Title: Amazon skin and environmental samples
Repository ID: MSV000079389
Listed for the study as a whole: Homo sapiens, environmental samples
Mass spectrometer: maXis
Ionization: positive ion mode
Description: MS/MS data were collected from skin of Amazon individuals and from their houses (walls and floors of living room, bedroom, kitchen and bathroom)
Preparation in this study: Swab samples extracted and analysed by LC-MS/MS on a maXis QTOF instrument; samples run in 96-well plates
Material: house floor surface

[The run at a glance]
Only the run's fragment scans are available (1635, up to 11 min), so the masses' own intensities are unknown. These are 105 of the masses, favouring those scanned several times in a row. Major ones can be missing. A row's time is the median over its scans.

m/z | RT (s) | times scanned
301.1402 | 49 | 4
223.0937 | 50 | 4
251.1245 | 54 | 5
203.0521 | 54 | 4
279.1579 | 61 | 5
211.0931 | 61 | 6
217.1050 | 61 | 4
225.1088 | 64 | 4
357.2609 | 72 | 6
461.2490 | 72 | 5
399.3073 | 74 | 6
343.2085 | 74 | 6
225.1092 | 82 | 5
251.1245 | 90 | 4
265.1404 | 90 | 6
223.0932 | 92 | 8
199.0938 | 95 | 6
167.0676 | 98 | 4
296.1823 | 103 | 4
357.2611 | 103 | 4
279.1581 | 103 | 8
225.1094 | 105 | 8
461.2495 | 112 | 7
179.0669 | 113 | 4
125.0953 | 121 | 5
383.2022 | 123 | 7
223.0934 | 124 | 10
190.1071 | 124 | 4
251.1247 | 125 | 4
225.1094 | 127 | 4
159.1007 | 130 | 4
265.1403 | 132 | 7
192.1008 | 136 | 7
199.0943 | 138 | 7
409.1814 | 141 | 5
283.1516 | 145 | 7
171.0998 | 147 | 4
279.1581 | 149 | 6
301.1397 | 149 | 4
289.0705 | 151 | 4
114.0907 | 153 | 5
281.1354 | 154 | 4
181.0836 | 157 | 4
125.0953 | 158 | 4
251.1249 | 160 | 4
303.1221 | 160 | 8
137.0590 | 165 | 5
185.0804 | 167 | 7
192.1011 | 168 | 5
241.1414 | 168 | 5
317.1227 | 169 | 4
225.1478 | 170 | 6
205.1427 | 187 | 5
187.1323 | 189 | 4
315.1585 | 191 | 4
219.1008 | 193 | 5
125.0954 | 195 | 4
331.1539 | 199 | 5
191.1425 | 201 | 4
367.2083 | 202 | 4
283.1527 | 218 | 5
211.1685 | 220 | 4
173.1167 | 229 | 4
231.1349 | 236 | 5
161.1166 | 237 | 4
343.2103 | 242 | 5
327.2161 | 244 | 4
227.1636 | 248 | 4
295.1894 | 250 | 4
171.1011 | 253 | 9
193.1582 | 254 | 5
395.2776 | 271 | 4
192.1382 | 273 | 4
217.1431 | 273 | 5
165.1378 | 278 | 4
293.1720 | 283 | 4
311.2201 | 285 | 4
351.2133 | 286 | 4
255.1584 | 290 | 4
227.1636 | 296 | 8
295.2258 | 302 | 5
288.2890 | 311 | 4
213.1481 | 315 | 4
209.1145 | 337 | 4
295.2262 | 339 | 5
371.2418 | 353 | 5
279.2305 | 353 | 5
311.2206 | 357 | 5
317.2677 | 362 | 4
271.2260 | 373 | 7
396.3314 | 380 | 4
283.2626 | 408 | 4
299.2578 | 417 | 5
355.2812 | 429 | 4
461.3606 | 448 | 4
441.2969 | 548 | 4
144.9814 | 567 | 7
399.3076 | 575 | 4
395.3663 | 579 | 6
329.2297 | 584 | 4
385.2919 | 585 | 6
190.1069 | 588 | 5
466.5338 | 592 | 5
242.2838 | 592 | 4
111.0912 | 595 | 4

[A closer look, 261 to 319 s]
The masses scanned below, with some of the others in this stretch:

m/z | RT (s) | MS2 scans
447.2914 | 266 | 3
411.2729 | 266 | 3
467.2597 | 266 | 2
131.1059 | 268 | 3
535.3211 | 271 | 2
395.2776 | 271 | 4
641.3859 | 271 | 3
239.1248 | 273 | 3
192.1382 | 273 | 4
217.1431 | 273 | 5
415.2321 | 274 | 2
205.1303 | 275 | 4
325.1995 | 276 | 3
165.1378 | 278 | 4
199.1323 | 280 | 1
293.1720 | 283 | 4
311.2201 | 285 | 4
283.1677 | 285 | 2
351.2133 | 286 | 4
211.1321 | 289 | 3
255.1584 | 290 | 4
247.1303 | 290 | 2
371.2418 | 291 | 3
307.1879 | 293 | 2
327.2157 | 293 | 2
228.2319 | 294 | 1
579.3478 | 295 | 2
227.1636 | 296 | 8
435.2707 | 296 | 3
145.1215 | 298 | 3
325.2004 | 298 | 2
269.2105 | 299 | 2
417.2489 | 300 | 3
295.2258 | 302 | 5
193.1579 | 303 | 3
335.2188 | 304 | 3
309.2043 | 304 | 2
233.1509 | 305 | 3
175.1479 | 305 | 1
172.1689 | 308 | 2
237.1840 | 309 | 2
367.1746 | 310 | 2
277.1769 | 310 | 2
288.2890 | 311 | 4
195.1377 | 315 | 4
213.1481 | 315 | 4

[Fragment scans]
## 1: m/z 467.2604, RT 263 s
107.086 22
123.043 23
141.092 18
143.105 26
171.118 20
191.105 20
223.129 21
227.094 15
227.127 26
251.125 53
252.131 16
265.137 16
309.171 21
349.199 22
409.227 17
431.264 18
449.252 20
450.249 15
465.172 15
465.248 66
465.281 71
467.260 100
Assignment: Small ions: 141.092 C8H13O2+, 107.086 C8H11+.

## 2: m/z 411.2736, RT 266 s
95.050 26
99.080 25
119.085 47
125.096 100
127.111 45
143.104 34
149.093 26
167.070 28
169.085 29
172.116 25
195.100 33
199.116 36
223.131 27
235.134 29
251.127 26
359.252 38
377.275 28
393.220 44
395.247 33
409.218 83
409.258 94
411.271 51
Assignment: Small ions: 95.050 C6H7O+.

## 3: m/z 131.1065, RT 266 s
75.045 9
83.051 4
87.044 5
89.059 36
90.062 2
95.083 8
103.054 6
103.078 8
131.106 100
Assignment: Ion C7H15O2+, likely [M+H]+ of C7H14O2; structure open. Estimated probability 0.91. Class: Fatty Acyls. A better scan would help confirm this.
Candidates for C7H14O2 [M+H]+, with the chance of each: 0.25 Heptanoate, CCCCCCC(=O)O; 0.09 2-methylhexanoic acid, CCCCC(C)C(=O)O; 0.06 CCCC(C)CC(=O)O; 0.06 CCC(C)CCC(=O)O; 0.05 Methyl hexanoate, CCCCCC(=O)OC; 0.49 other
Peak assignments: 75.045 C3H7O2+ (C4H8 lost); 87.044 C4H7O2+ (C3H8 lost); 131.106 C7H15O2+ (precursor)

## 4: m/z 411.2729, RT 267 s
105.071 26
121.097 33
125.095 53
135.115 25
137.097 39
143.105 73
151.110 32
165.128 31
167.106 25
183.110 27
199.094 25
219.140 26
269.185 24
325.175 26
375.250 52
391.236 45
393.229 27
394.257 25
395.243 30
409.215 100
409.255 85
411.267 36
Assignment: Tentative composition C23H39O6+. A better scan would help confirm this.

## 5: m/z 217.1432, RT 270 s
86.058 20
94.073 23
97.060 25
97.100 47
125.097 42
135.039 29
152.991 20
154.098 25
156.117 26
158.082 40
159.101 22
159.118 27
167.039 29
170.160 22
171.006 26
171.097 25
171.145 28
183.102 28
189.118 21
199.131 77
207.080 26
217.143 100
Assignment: Ion C11H21O4+, likely [M+H]+ of C11H20O4; structure open. Some main peaks are unassigned, so the spectrum may be mixed.

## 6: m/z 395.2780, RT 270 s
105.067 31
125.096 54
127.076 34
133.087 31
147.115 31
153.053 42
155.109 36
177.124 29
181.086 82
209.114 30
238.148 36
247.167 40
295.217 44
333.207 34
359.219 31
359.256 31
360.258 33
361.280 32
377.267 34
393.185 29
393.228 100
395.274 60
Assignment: Neutral losses: H2O to 377.267, 2 H2O to 359.256. Small ions: 127.076 C7H11O2+.

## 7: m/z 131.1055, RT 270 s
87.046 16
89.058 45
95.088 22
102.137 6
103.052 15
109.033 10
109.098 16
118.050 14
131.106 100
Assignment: Neutral losses: C3H6 to 89.058.

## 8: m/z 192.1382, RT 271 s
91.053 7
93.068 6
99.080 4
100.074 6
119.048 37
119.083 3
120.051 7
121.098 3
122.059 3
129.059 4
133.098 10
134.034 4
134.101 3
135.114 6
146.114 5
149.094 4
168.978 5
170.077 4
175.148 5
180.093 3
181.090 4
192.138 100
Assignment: The ion is C12H18NO+.

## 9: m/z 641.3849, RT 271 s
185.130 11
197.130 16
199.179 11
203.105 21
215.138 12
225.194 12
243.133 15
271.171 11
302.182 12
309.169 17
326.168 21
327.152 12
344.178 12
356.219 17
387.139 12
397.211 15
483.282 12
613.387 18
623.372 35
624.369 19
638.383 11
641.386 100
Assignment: Neutral losses: H2O to 623.372, CO to 613.387.

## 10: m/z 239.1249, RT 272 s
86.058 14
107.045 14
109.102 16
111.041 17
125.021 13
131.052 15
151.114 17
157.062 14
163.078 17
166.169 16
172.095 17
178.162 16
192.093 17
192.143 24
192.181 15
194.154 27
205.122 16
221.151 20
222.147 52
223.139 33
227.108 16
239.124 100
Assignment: Appears at about the same time as scan 5, and the two masses fit one molecule, C11H20O4, as [M+H]+ there and [M+Na]+ here. That would make the ion C11H20NaO4+.

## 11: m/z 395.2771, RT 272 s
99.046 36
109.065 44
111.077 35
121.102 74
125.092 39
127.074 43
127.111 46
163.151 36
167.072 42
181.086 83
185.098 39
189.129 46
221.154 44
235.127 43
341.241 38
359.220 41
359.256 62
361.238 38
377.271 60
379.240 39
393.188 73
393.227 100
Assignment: Tentative composition C23H39O5+. A better scan would help confirm this. Some main peaks are unassigned, so the spectrum may be mixed.

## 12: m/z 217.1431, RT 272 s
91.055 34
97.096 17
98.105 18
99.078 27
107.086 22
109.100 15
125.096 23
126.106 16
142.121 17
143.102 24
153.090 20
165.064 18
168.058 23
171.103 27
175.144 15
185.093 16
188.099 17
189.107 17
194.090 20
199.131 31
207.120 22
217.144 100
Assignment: Tentative composition C11H21O4+. Some main peaks are unassigned, so the spectrum may be mixed.

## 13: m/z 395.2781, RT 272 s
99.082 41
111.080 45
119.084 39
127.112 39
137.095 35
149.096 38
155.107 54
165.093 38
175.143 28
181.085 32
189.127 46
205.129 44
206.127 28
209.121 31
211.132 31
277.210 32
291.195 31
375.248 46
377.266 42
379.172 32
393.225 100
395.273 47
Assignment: Tentative composition C23H39O5+. A better scan would help confirm this.

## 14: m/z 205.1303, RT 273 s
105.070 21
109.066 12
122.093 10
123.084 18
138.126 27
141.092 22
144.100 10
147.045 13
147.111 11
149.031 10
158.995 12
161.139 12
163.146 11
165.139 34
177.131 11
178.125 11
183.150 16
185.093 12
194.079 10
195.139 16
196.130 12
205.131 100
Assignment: Tentative composition C10H18N2NaO+. Another ion of the same compound would help confirm this.

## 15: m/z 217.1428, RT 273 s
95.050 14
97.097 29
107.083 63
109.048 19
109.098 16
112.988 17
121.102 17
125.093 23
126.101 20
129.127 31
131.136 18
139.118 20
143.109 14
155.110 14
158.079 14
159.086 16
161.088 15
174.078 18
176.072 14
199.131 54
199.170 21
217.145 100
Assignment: No annotation.

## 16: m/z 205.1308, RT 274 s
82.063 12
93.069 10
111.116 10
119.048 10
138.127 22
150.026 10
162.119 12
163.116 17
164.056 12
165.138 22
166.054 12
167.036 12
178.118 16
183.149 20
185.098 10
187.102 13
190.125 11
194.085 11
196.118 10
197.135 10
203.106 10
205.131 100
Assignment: Tentative composition C10H18N2NaO+. Another ion of the same compound would help confirm this. Some main peaks are unassigned, so the spectrum may be mixed.

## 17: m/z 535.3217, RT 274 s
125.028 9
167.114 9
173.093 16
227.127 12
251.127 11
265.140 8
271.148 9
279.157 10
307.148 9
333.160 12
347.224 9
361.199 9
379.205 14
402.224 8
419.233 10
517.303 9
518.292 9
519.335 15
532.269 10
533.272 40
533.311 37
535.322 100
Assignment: Neutral losses: NH3 to 518.292.

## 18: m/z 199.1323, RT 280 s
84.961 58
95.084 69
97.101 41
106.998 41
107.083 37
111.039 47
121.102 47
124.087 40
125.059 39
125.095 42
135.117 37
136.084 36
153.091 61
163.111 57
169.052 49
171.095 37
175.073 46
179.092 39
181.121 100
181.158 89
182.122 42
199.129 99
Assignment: Neutral losses: H2O to 181.121, 2 H2O to 163.111, C2H6O to 153.091, CH2O2 + H2O to 135.117. Small ions: 135.117 C10H15+, 121.102 C9H13+, 97.101 C7H13+.

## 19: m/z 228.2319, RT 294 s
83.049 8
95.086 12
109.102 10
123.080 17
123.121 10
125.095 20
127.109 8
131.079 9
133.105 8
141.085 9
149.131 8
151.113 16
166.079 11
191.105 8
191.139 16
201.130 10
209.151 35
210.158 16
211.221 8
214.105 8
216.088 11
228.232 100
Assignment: Tentative composition C14H30NO+. This spectrum alone may not be enough to confirm it.

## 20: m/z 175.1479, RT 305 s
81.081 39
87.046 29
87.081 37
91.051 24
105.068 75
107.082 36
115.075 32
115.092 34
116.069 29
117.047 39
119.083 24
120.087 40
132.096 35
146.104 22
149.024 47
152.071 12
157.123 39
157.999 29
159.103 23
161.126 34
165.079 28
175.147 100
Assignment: Tentative composition C13H19+. Another ion of the same compound would help confirm this. Some main peaks are unassigned, so the spectrum may be mixed.

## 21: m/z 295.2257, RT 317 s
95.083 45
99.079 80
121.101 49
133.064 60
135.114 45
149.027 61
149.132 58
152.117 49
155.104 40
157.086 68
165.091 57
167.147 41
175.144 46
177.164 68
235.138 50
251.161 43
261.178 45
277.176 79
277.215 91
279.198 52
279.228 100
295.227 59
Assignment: The ion is C18H31O3+. A better scan would help confirm this.

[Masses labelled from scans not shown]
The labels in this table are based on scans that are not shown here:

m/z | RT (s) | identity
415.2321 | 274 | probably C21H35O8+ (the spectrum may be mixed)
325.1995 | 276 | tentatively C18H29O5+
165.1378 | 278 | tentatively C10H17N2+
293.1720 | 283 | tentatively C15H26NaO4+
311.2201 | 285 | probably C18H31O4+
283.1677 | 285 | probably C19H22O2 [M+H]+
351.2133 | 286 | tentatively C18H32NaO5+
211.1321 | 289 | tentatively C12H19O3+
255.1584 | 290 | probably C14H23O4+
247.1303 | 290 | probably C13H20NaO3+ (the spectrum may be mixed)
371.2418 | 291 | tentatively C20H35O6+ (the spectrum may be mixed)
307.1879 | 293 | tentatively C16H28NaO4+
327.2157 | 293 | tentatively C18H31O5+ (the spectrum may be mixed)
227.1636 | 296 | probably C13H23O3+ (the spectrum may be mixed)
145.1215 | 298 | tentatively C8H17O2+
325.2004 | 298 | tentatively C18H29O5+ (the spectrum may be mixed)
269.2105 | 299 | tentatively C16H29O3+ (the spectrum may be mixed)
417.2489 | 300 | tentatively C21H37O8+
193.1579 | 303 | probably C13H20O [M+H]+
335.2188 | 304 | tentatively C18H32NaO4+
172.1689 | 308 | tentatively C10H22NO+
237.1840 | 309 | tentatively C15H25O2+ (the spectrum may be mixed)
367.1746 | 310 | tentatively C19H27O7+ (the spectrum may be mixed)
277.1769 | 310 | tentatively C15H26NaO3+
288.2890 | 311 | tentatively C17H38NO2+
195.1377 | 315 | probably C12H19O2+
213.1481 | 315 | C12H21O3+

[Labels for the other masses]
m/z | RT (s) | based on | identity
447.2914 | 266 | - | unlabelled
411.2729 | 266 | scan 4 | tentatively C23H39O6+
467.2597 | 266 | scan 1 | unlabelled
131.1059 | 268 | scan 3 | probably C7H14O2 [M+H]+
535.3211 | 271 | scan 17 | unlabelled
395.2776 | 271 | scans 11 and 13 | tentatively C23H39O5+ (the spectrum may be mixed)
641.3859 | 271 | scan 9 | unlabelled
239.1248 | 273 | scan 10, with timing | probably [M+Na]+ of the molecule that gives 217.1431 (C11H20O4)
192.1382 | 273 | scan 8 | probably C12H18NO+
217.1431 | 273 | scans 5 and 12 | probably C11H20O4 [M+H]+ (the spectrum may be mixed)
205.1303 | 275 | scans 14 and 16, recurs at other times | tentatively C10H18N2NaO+ (perhaps background, or a peak's tail)
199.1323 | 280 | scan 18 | unlabelled
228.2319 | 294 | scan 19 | tentatively C14H30NO+
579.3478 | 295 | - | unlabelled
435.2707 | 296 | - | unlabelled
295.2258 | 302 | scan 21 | probably C18H31O3+
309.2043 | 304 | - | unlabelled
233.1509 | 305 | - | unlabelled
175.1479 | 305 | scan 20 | tentatively C13H19+ (the spectrum may be mixed)

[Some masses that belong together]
- At 273 s, 2 masses probably come from one molecule, C11H20O4: 217.1431 [M+H]+ and 239.1248 [M+Na]+.